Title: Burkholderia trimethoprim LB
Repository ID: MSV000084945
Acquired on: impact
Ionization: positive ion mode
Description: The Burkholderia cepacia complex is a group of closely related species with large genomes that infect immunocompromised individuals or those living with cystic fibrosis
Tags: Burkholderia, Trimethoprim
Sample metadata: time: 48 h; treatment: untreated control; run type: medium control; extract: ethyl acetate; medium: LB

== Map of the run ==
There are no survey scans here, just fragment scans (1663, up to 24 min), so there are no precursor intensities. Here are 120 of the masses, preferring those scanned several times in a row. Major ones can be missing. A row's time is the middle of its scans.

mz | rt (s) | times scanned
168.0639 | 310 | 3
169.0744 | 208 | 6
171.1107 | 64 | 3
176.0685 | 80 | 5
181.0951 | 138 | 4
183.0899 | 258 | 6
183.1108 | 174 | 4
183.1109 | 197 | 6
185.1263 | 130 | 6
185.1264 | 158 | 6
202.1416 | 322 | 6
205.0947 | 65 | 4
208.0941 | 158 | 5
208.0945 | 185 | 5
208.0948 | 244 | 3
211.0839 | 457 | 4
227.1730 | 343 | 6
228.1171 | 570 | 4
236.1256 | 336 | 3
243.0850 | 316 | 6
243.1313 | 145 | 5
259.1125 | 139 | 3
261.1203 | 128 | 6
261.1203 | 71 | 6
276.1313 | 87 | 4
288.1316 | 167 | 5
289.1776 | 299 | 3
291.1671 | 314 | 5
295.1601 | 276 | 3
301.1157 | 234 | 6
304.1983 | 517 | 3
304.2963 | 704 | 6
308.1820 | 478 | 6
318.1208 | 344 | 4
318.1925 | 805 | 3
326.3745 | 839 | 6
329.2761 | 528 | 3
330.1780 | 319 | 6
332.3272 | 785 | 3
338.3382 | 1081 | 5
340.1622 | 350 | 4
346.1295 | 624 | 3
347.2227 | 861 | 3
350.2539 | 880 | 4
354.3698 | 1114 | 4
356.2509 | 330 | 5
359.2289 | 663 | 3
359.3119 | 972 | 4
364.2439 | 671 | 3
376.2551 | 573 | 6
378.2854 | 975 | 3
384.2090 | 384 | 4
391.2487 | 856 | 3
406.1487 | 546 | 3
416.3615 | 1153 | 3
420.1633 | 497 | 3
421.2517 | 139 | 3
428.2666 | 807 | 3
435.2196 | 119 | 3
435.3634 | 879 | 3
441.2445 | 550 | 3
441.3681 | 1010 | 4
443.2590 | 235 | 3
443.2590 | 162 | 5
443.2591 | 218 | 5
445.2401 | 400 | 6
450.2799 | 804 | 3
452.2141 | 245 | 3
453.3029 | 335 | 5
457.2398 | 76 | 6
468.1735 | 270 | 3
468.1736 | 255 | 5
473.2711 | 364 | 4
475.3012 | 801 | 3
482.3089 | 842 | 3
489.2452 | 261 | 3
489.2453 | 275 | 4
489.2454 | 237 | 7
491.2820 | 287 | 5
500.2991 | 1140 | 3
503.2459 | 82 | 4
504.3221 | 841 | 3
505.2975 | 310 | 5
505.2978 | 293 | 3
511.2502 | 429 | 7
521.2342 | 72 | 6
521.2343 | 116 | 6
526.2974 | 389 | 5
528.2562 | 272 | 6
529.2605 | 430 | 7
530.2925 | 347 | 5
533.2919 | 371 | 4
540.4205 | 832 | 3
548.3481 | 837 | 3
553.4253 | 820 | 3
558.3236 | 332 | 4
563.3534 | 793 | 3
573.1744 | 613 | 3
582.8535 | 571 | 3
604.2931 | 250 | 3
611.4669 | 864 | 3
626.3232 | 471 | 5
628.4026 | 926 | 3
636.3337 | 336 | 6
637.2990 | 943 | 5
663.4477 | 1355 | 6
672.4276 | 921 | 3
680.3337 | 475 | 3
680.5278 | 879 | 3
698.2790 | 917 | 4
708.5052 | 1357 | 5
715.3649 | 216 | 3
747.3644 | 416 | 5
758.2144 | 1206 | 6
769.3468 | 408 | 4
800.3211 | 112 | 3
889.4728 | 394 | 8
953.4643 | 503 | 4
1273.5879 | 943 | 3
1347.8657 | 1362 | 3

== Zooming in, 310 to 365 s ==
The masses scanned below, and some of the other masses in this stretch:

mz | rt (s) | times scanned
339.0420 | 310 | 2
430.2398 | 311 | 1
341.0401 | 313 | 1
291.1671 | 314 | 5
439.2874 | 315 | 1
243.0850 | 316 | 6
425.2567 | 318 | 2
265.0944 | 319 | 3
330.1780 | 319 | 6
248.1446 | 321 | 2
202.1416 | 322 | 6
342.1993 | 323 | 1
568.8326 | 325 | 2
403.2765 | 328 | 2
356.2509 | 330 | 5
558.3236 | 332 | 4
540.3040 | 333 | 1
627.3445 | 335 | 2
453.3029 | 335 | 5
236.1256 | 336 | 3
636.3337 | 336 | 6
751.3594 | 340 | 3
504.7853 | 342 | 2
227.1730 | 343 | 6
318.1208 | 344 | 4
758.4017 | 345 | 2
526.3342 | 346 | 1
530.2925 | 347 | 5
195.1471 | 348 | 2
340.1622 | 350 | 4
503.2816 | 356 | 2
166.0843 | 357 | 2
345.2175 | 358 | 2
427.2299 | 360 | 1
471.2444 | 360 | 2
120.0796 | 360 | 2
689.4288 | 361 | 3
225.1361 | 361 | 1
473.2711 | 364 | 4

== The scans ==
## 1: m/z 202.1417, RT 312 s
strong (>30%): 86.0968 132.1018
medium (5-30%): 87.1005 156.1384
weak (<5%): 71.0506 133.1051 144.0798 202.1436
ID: C10H20NO3+; most likely C10H19NO3 as [M+H]+. No structure assigned. (p = 0.99). Class: Carboxylic acids and derivatives.
Assigned peaks:
  m/z 202.1436 C10H20NO3+ precursor
  m/z 156.1384 C9H18NO+ (loss of CH2O2)
  m/z 132.1018 C6H14NO2+ (loss of C4H6O)
  m/z 86.0968 C5H12N+

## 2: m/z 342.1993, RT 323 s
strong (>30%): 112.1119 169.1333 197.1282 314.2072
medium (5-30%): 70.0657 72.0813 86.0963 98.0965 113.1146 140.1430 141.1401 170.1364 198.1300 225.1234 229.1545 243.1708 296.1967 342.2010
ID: C16H28N3O5+; most likely C16H27N3O5 as [M+H]+. No structure assigned. (p = 0.98).
Assigned peaks:
  m/z 342.2010 C16H28N3O5+ precursor
  m/z 314.2072 C15H28N3O4+ (loss of CO)
  m/z 296.1967 C15H26N3O3+ (loss of CH2O2)
  m/z 243.1708 C12H23N2O3+ (loss of C4H5NO2)
  m/z 229.1545 C11H21N2O3+
  m/z 225.1234 C11H17N2O3+
  m/z 197.1282 C10H17N2O2+
  m/z 169.1333 C9H17N2O+
  m/z 140.1430 C9H18N+
  m/z 112.1119 C7H14N+
  m/z 98.0965 C6H12N+
  m/z 86.0963 C5H12N+
  m/z 72.0813 C4H10N+
  m/z 70.0657 C4H8N+

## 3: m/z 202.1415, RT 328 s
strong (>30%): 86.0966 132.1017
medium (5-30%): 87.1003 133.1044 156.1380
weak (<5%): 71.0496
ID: Ion formula C10H20NO3+; adduct and structure open. (p = 1.00).
Assigned peaks:
  m/z 156.1380 C9H18NO+ (loss of CH2O2)
  m/z 132.1017 C6H14NO2+ (loss of C4H6O)
  m/z 86.0966 C5H12N+

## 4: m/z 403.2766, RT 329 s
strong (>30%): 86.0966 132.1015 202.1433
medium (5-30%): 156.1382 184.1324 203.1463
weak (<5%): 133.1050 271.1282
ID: Ion formula C20H39N2O6+; adduct and structure open. (p = 0.99).
Assigned peaks:
  m/z 202.1433 C10H20NO3+
  m/z 184.1324 C10H18NO2+
  m/z 156.1382 C9H18NO+
  m/z 132.1015 C6H14NO2+
  m/z 86.0966 C5H12N+

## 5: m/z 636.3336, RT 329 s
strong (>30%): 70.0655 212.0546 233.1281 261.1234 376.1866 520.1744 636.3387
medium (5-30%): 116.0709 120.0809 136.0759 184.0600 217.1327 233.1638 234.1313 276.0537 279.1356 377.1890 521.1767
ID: C34H46N5O7+; most likely C34H45N5O7 as [M+H]+. No structure assigned. (p = 0.94).
Candidates for C34H45N5O7 [M+H]+, with the chance of each:
  CCC(C)C(NC(=O)C(N)Cc1ccccc1)C(=O)N1CCCC1C(=O)NC(Cc1ccc(O)cc1)C(=O)N1CCCC1C(=O)O (in silico) (7%)
  CC(C)CC(NC(=O)C(N)Cc1ccccc1)C(=O)N1CCCC1C(=O)NC(Cc1ccc(O)cc1)C(=O)N1CCCC1C(=O)O (in silico) (3%)
  none of these (90%)
Assigned peaks:
  m/z 636.3387 C34H46N5O7+ precursor
  m/z 376.1866 C19H26N3O5+
  m/z 279.1356 C17H17N3O+•
  m/z 261.1234 C14H17N2O3+
  m/z 233.1638 C14H21N2O+
  m/z 233.1281 C13H17N2O2+
  m/z 217.1327 C13H17N2O+
  m/z 212.0546 C9H10NO5+
  m/z 184.0600 C8H10NO4+
  m/z 136.0759 C8H10NO+
  m/z 120.0809 C8H10N+
  m/z 116.0709 C5H10NO2+
  m/z 70.0655 C4H8N+

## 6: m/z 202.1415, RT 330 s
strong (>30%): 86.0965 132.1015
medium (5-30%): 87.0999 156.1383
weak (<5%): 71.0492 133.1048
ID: Ion formula C10H20NO3+; adduct and structure open. (p = 1.00). Class: Carboxylic acids and derivatives.
Assigned peaks:
  m/z 156.1383 C9H18NO+ (loss of CH2O2)
  m/z 132.1015 C6H14NO2+ (loss of C4H6O)
  m/z 86.0965 C5H12N+

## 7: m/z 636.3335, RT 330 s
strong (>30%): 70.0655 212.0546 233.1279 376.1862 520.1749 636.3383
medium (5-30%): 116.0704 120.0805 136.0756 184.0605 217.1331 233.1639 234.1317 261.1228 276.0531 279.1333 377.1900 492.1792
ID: C34H46N5O7+; most likely C34H45N5O7 as [M+H]+. No structure assigned. (p = 0.94).
Candidates for C34H45N5O7 [M+H]+, with the chance of each:
  CCC(C)C(NC(=O)C(N)Cc1ccccc1)C(=O)N1CCCC1C(=O)NC(Cc1ccc(O)cc1)C(=O)N1CCCC1C(=O)O (in silico) (7%)
  CC(C)CC(NC(=O)C(N)Cc1ccccc1)C(=O)N1CCCC1C(=O)NC(Cc1ccc(O)cc1)C(=O)N1CCCC1C(=O)O (in silico) (3%)
  none of these (90%)
Assigned peaks:
  m/z 636.3383 C34H46N5O7+ precursor
  m/z 376.1862 C19H26N3O5+
  m/z 279.1333 C14H19N2O4+
  m/z 261.1228 C14H17N2O3+
  m/z 233.1639 C14H21N2O+
  m/z 233.1279 C13H17N2O2+
  m/z 217.1331 C13H17N2O+
  m/z 212.0546 C9H10NO5+
  m/z 184.0605 C8H10NO4+
  m/z 136.0756 C8H10NO+
  m/z 120.0805 C8H10N+
  m/z 116.0704 C5H10NO2+
  m/z 70.0655 C4H8N+

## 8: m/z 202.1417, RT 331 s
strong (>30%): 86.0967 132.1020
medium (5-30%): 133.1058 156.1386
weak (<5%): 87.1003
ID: C10H20NO3+; most likely C10H19NO3 as [M+H]+. No structure assigned. (p = 0.99).
Assigned peaks:
  m/z 156.1386 C9H18NO+ (loss of CH2O2)
  m/z 132.1020 C6H14NO2+ (loss of C4H6O)
  m/z 86.0967 C5H12N+

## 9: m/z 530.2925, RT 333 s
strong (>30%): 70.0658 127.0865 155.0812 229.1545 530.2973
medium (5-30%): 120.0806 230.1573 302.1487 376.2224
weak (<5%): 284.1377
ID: C27H40N5O6+; most likely C27H39N5O6 as [M+H]+. No structure assigned. (p = 1.00). Class: Polypeptides.
Candidates for C27H39N5O6 [M+H]+, with the chance of each:
  CCC(C)C(NC(=O)C1CCCN1C(=O)C(Cc1ccccc1)NC(=O)C1CCCN1C(=O)CN)C(=O)O (49%)
  CC(C)CC(NC(=O)C1CCCN1C(=O)C(Cc1ccccc1)NC(=O)C1CCCN1C(=O)CN)C(=O)O (21%)
  none of these (30%)
Assigned peaks:
  m/z 530.2973 C27H40N5O6+ precursor
  m/z 376.2224 C20H30N3O4+
  m/z 302.1487 C16H20N3O3+
  m/z 229.1545 C11H21N2O3+
  m/z 155.0812 C7H11N2O2+
  m/z 127.0865 C6H11N2O+
  m/z 120.0806 C8H10N+
  m/z 70.0658 C4H8N+

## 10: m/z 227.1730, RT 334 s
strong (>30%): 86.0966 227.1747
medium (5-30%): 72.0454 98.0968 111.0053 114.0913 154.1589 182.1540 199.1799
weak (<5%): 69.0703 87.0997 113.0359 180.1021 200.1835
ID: Ion formula C12H23N2O2+; adduct and structure open. (p = 1.00). Class: Carboxylic acids and derivatives.
Assigned peaks:
  m/z 227.1747 C12H23N2O2+ precursor
  m/z 199.1799 C11H23N2O+ (loss of CO)
  m/z 182.1540 C11H20NO+ (loss of CH3NO)
  m/z 154.1589 C10H20N+ (loss of C2H3NO2)
  m/z 114.0913 C6H12NO+
  m/z 98.0968 C6H12N+
  m/z 86.0966 C5H12N+
  m/z 69.0703 C5H9+

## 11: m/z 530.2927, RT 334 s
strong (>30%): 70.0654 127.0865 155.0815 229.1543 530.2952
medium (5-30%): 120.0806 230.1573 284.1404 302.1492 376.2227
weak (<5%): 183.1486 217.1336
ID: C27H40N5O6+; most likely C27H39N5O6 as [M+H]+. No structure assigned. (p = 1.00).
Candidates for C27H39N5O6 [M+H]+, with the chance of each:
  CCC(C)C(NC(=O)C1CCCN1C(=O)C(Cc1ccccc1)NC(=O)C1CCCN1C(=O)CN)C(=O)O (49%)
  CC(C)CC(NC(=O)C1CCCN1C(=O)C(Cc1ccccc1)NC(=O)C1CCCN1C(=O)CN)C(=O)O (21%)
  none of these (30%)
Assigned peaks:
  m/z 530.2952 C27H40N5O6+ precursor
  m/z 376.2227 C20H30N3O4+
  m/z 302.1492 C16H20N3O3+
  m/z 229.1543 C11H21N2O3+
  m/z 155.0815 C7H11N2O2+
  m/z 127.0865 C6H11N2O+
  m/z 120.0806 C8H10N+
  m/z 70.0654 C4H8N+

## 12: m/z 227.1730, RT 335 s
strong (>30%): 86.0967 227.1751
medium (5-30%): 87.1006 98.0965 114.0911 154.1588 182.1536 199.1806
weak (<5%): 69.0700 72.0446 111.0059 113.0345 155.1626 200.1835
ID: Ion formula C12H23N2O2+; adduct and structure open. (p = 1.00). Class: Carboxylic acids and derivatives.
Assigned peaks:
  m/z 227.1751 C12H23N2O2+ precursor
  m/z 199.1806 C11H23N2O+ (loss of CO)
  m/z 182.1536 C11H20NO+ (loss of CH3NO)
  m/z 154.1588 C10H20N+ (loss of C2H3NO2)
  m/z 114.0911 C6H12NO+
  m/z 98.0965 C6H12N+
  m/z 86.0967 C5H12N+
  m/z 72.0446 C3H6NO+

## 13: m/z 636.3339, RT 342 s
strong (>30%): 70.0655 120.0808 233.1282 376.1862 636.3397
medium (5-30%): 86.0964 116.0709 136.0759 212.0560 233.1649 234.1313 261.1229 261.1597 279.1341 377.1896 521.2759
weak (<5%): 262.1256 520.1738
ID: C34H46N5O7+; most likely C34H45N5O7 as [M+H]+. No structure assigned. (p = 0.98).
Candidates for C34H45N5O7 [M+H]+, with the chance of each:
  CCC(C)C(NC(=O)C(N)Cc1ccccc1)C(=O)N1CCCC1C(=O)NC(Cc1ccc(O)cc1)C(=O)N1CCCC1C(=O)O (in silico) (7%)
  CC(C)CC(NC(=O)C(N)Cc1ccccc1)C(=O)N1CCCC1C(=O)NC(Cc1ccc(O)cc1)C(=O)N1CCCC1C(=O)O (in silico) (3%)
  none of these (90%)
Assigned peaks:
  m/z 636.3397 C34H46N5O7+ precursor
  m/z 521.2759 C29H37N4O5+
  m/z 376.1862 C19H26N3O5+
  m/z 279.1341 C14H19N2O4+
  m/z 261.1597 C15H21N2O2+
  m/z 261.1229 C14H17N2O3+
  m/z 233.1649 C14H21N2O+
  m/z 233.1282 C13H17N2O2+
  m/z 136.0759 C8H10NO+
  m/z 120.0808 C8H10N+
  m/z 116.0709 C5H10NO2+
  m/z 86.0964 C5H12N+
  m/z 70.0655 C4H8N+

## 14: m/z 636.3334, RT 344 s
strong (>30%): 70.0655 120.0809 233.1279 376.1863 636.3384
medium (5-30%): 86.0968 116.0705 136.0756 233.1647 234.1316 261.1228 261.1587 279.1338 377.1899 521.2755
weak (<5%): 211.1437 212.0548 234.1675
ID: C34H46N5O7+; most likely C34H45N5O7 as [M+H]+. No structure assigned. (p = 0.98).
Candidates for C34H45N5O7 [M+H]+, with the chance of each:
  CCC(C)C(NC(=O)C(N)Cc1ccccc1)C(=O)N1CCCC1C(=O)NC(Cc1ccc(O)cc1)C(=O)N1CCCC1C(=O)O (in silico) (7%)
  CC(C)CC(NC(=O)C(N)Cc1ccccc1)C(=O)N1CCCC1C(=O)NC(Cc1ccc(O)cc1)C(=O)N1CCCC1C(=O)O (in silico) (3%)
  none of these (90%)
Assigned peaks:
  m/z 636.3384 C34H46N5O7+ precursor
  m/z 521.2755 C29H37N4O5+
  m/z 376.1863 C19H26N3O5+
  m/z 279.1338 C14H19N2O4+
  m/z 261.1587 C15H21N2O2+
  m/z 261.1228 C14H17N2O3+
  m/z 233.1647 C14H21N2O+
  m/z 233.1279 C13H17N2O2+
  m/z 136.0756 C8H10NO+
  m/z 120.0809 C8H10N+
  m/z 116.0705 C5H10NO2+
  m/z 86.0968 C5H12N+
  m/z 70.0655 C4H8N+

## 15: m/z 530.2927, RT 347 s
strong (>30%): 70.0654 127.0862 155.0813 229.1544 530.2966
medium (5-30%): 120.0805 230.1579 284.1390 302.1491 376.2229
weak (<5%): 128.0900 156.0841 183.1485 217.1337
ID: C27H40N5O6+; most likely C27H39N5O6 as [M+H]+. No structure assigned. (p = 1.00).
Candidates for C27H39N5O6 [M+H]+, with the chance of each:
  CCC(C)C(NC(=O)C1CCCN1C(=O)C(Cc1ccccc1)NC(=O)C1CCCN1C(=O)CN)C(=O)O (49%)
  CC(C)CC(NC(=O)C1CCCN1C(=O)C(Cc1ccccc1)NC(=O)C1CCCN1C(=O)CN)C(=O)O (21%)
  none of these (30%)
Assigned peaks:
  m/z 530.2966 C27H40N5O6+ precursor
  m/z 376.2229 C20H30N3O4+
  m/z 302.1491 C16H20N3O3+
  m/z 284.1390 C16H18N3O2+
  m/z 229.1544 C11H21N2O3+
  m/z 155.0813 C7H11N2O2+
  m/z 127.0862 C6H11N2O+
  m/z 120.0805 C8H10N+
  m/z 70.0654 C4H8N+

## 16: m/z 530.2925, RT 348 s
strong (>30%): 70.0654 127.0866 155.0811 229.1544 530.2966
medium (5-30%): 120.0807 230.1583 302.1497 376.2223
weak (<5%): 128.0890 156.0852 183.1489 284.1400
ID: C27H40N5O6+; most likely C27H39N5O6 as [M+H]+. No structure assigned. (p = 1.00). Class: Polypeptides.
Candidates for C27H39N5O6 [M+H]+, with the chance of each:
  CCC(C)C(NC(=O)C1CCCN1C(=O)C(Cc1ccccc1)NC(=O)C1CCCN1C(=O)CN)C(=O)O (49%)
  CC(C)CC(NC(=O)C1CCCN1C(=O)C(Cc1ccccc1)NC(=O)C1CCCN1C(=O)CN)C(=O)O (21%)
  none of these (30%)
Assigned peaks:
  m/z 530.2966 C27H40N5O6+ precursor
  m/z 376.2223 C20H30N3O4+
  m/z 302.1497 C16H20N3O3+
  m/z 284.1400 C16H18N3O2+
  m/z 229.1544 C11H21N2O3+
  m/z 183.1489 C10H19N2O+
  m/z 155.0811 C7H11N2O2+
  m/z 127.0866 C6H11N2O+
  m/z 120.0807 C8H10N+
  m/z 70.0654 C4H8N+

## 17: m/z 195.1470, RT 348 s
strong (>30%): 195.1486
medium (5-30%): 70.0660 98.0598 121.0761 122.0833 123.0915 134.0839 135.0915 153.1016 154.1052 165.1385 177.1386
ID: Ion formula C11H19N2O+; adduct and structure open. (p = 0.99).
Assigned peaks:
  m/z 195.1486 C11H19N2O+ precursor
  m/z 177.1386 C11H17N2+ (loss of H2O)
  m/z 165.1385 C10H17N2+ (loss of CH2O)
  m/z 153.1016 C8H13N2O+ (loss of C3H6)
  m/z 135.0915 C8H11N2+ (loss of C3H8O)
  m/z 134.0839 C8H10N2+•
  m/z 123.0915 C7H11N2+ (loss of C4H8O)
  m/z 122.0833 C7H10N2+•
  m/z 121.0761 C7H9N2+ (loss of C4H10O)
  m/z 98.0598 C5H8NO+ (loss of C6H11N)
  m/z 70.0660 C4H8N+

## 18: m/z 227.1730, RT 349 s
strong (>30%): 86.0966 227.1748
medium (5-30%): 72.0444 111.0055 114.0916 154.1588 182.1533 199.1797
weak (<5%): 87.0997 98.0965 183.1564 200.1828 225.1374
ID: Ion formula C12H23N2O2+; adduct and structure open. (p = 1.00).
Assigned peaks:
  m/z 227.1748 C12H23N2O2+ precursor
  m/z 199.1797 C11H23N2O+ (loss of CO)
  m/z 182.1533 C11H20NO+ (loss of CH3NO)
  m/z 154.1588 C10H20N+ (loss of C2H3NO2)
  m/z 114.0916 C6H12NO+
  m/z 98.0965 C6H12N+
  m/z 86.0966 C5H12N+
  m/z 72.0444 C3H6NO+

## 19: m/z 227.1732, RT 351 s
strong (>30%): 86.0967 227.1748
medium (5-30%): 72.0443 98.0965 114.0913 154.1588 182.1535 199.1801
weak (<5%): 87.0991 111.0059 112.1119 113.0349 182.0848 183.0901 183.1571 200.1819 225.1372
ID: Ion formula C12H23N2O2+; adduct and structure open. (p = 1.00).
Assigned peaks:
  m/z 227.1748 C12H23N2O2+ precursor
  m/z 199.1801 C11H23N2O+ (loss of CO)
  m/z 182.1535 C11H20NO+ (loss of CH3NO)
  m/z 154.1588 C10H20N+ (loss of C2H3NO2)
  m/z 114.0913 C6H12NO+
  m/z 112.1119 C7H14N+
  m/z 98.0965 C6H12N+
  m/z 86.0967 C5H12N+
  m/z 72.0443 C3H6NO+

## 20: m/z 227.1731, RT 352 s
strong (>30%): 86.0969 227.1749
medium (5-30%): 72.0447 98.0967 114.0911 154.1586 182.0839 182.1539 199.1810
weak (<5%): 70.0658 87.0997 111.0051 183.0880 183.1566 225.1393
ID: Ion formula C12H23N2O2+; adduct and structure open. (p = 1.00). Class: Carboxylic acids and derivatives.
Assigned peaks:
  m/z 227.1749 C12H23N2O2+ precursor
  m/z 199.1810 C11H23N2O+ (loss of CO)
  m/z 182.1539 C11H20NO+ (loss of CH3NO)
  m/z 154.1586 C10H20N+ (loss of C2H3NO2)
  m/z 114.0911 C6H12NO+
  m/z 98.0967 C6H12N+
  m/z 86.0969 C5H12N+
  m/z 72.0447 C3H6NO+
  m/z 70.0658 C4H8N+

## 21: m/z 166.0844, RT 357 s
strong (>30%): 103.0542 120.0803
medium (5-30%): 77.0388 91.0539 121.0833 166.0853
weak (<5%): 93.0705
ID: Level 2: Phenylalanine | C9H11NO2 | [M+H]+ | NC(Cc1ccccc1)C(=O)O Stereochemistry is not determined.
Assigned peaks:
  m/z 166.0853 C9H12NO2+ precursor
  m/z 120.0803 C8H10N+ phenylalanine immonium
  m/z 103.0542 C8H7+ (loss of CH5NO2)
  m/z 93.0705 C7H9+ (piece *Cc1ccccc1)
  m/z 91.0539 C7H7+ benzyl/tropylium
  m/z 77.0388 C6H5+ phenyl

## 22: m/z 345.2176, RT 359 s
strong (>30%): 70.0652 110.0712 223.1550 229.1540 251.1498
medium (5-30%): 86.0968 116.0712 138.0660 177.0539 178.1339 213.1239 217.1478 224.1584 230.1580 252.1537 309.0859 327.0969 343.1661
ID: By mass alone: 138.0660 C6H8N3O+, 110.0712 C5H8N3+, 86.0968 C5H12N+, 70.0652 C4H8N+. Commonly read as 110.0712 (histidine immonium), 70.0652 (proline immonium), though other structures fit. Formula: undetermined. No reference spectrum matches.

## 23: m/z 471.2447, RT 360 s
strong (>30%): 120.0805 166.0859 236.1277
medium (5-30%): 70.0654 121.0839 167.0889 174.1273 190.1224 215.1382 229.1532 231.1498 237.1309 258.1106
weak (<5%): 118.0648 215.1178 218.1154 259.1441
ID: Ion formula C26H35N2O6+; adduct and structure open. (p = 1.00).
Assigned peaks:
  m/z 236.1277 C13H18NO3+
  m/z 231.1498 C14H19N2O+
  m/z 215.1382 C10H19N2O3+
  m/z 215.1178 C13H15N2O+
  m/z 190.1224 C12H16NO+
  m/z 174.1273 C12H16N+
  m/z 166.0859 C9H12NO2+
  m/z 120.0805 C8H10N+
  m/z 70.0654 C4H8N+

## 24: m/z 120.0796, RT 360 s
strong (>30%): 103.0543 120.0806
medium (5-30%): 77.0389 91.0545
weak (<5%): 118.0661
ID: Ion formula C8H10N+; adduct and structure open. Possibly formed in the source. (p = 1.00).
Assigned peaks:
  m/z 120.0806 C8H10N+ precursor
  m/z 103.0543 C8H7+ (loss of NH3)
  m/z 91.0545 C7H7+ (loss of CH3N)
  m/z 77.0389 C6H5+ (loss of C2H5N)

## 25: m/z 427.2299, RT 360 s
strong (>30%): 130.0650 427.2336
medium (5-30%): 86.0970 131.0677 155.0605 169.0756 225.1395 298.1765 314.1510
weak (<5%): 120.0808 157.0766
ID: Tentative composition C23H31N4O4+. (p = 0.51).
Assigned peaks:
  m/z 427.2336 C23H31N4O4+ precursor
  m/z 298.1765 C14H24N3O4+
  m/z 169.0756 C11H9N2+
  m/z 157.0766 C10H9N2+
  m/z 155.0605 C10H7N2+
  m/z 130.0650 C9H8N+
  m/z 120.0808 C8H10N+
  m/z 86.0970 C5H12N+

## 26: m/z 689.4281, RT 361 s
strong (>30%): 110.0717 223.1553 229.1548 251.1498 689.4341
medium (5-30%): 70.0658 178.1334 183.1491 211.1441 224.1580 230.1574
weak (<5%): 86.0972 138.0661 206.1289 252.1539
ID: Tentatively CC(C)CC(NC(=O)C1CCCN1C(=O)C(CC(C)C)NC(=O)C1CCCN1C(=O)C(CC(C)C)NC(=O)C(N)Cc1cnc[nH]1)C(=O)O or a related isomer (C34H56N8O7, [M+H]+). (p = 0.51).
Candidates for C34H56N8O7 [M+H]+, with the chance of each:
  CC(C)CC(NC(=O)C1CCCN1C(=O)C(CC(C)C)NC(=O)C1CCCN1C(=O)C(CC(C)C)NC(=O)C(N)Cc1cnc[nH]1)C(=O)O (31%)
  CC(C)CC(N)C(=O)NC(Cc1cnc[nH]1)C(=O)NC(CC(C)C)C(=O)N1CCCC1C(=O)NC(CC(C)C)C(=O)N1CCCC1C(=O)O (4%)
  none of these (65%)
Assigned peaks:
  m/z 689.4341 C34H57N8O7+ precursor
  m/z 251.1498 C12H19N4O2+
  m/z 229.1548 C11H21N2O3+
  m/z 223.1553 C11H19N4O+
  m/z 211.1441 C11H19N2O2+
  m/z 183.1491 C10H19N2O+
  m/z 178.1334 C10H16N3+
  m/z 110.0717 C5H8N3+
  m/z 86.0972 C5H12N+
  m/z 70.0658 C4H8N+

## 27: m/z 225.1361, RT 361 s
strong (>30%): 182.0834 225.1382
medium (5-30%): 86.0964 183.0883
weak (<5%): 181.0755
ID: Tentatively 1-butyl-9H-pyrido[3,4-b]indole, CCCCc1nccc2c1[nH]c1ccccc12 or a related isomer (C15H16N2, [M+H]+). (p = 0.50).
Assigned peaks:
  m/z 225.1382 C15H17N2+ precursor
  m/z 182.0834 C12H10N2+•
  m/z 86.0964 C5H12N+

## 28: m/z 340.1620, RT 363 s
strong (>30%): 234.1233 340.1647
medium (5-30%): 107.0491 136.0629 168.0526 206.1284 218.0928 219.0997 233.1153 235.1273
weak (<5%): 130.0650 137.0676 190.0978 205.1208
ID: C19H22N3O3+; most likely C19H21N3O3 as [M+H]+. No structure assigned. (p = 0.80).
Assigned peaks:
  m/z 340.1647 C19H22N3O3+ precursor
  m/z 234.1233 C12H16N3O2+
  m/z 233.1153 C12H15N3O2+•
  m/z 219.0997 C11H13N3O2+•
  m/z 218.0928 C11H12N3O2+
  m/z 206.1284 C11H16N3O+
  m/z 190.0978 C10H12N3O+
  m/z 107.0491 C7H7O+

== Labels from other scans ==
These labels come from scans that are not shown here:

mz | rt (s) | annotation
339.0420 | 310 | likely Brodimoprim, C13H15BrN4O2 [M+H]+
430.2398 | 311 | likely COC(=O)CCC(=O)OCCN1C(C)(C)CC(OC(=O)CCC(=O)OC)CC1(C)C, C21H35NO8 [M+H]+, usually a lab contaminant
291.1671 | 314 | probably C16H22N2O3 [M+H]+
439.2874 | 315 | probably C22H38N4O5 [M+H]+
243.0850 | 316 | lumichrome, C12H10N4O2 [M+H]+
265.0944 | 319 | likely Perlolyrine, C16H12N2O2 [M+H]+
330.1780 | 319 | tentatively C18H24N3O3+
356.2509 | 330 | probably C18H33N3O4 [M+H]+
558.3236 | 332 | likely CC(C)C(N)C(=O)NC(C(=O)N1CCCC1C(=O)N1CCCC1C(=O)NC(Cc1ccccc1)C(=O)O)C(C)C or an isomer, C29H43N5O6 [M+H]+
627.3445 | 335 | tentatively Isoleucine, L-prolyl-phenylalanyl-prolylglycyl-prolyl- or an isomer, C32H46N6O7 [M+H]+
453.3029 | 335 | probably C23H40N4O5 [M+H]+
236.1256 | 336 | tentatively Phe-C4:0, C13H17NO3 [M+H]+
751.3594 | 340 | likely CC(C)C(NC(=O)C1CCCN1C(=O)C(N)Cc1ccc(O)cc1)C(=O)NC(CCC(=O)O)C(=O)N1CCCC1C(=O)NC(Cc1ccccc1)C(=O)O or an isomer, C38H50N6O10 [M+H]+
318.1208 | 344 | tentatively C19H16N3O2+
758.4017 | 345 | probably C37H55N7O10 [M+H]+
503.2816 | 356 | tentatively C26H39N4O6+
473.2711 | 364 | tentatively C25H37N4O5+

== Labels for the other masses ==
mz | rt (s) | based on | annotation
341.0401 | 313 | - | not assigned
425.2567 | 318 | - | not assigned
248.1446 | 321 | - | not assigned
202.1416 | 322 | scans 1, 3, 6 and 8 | probably C10H19NO3 [M+H]+
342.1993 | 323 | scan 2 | probably C16H27N3O5 [M+H]+
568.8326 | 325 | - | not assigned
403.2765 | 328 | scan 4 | C20H39N2O6+
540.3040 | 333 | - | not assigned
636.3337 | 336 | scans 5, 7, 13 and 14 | probably C34H45N5O7 [M+H]+
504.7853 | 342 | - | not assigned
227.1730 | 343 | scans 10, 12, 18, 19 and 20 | C12H23N2O2+
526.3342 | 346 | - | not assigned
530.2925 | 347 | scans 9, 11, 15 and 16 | probably C27H39N5O6 [M+H]+
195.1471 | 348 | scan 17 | C11H19N2O+
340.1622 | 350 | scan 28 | probably C19H21N3O3 [M+H]+
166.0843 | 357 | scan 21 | putatively Phenylalanine, C9H11NO2 [M+H]+
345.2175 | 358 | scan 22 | not assigned
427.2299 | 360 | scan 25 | tentatively C23H31N4O4+
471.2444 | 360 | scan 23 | C26H35N2O6+
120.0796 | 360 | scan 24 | C8H10N+
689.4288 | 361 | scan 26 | tentatively CC(C)CC(NC(=O)C1CCCN1C(=O)C(CC(C)C)NC(=O)C1CCCN1C(=O)C(CC(C)C)NC(=O)C(N)Cc1cnc[nH]1)C(=O)O or an isomer, C34H56N8O7 [M+H]+
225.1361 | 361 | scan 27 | tentatively 1-butyl-9H-pyrido[3,4-b]indole or an isomer, C15H16N2 [M+H]+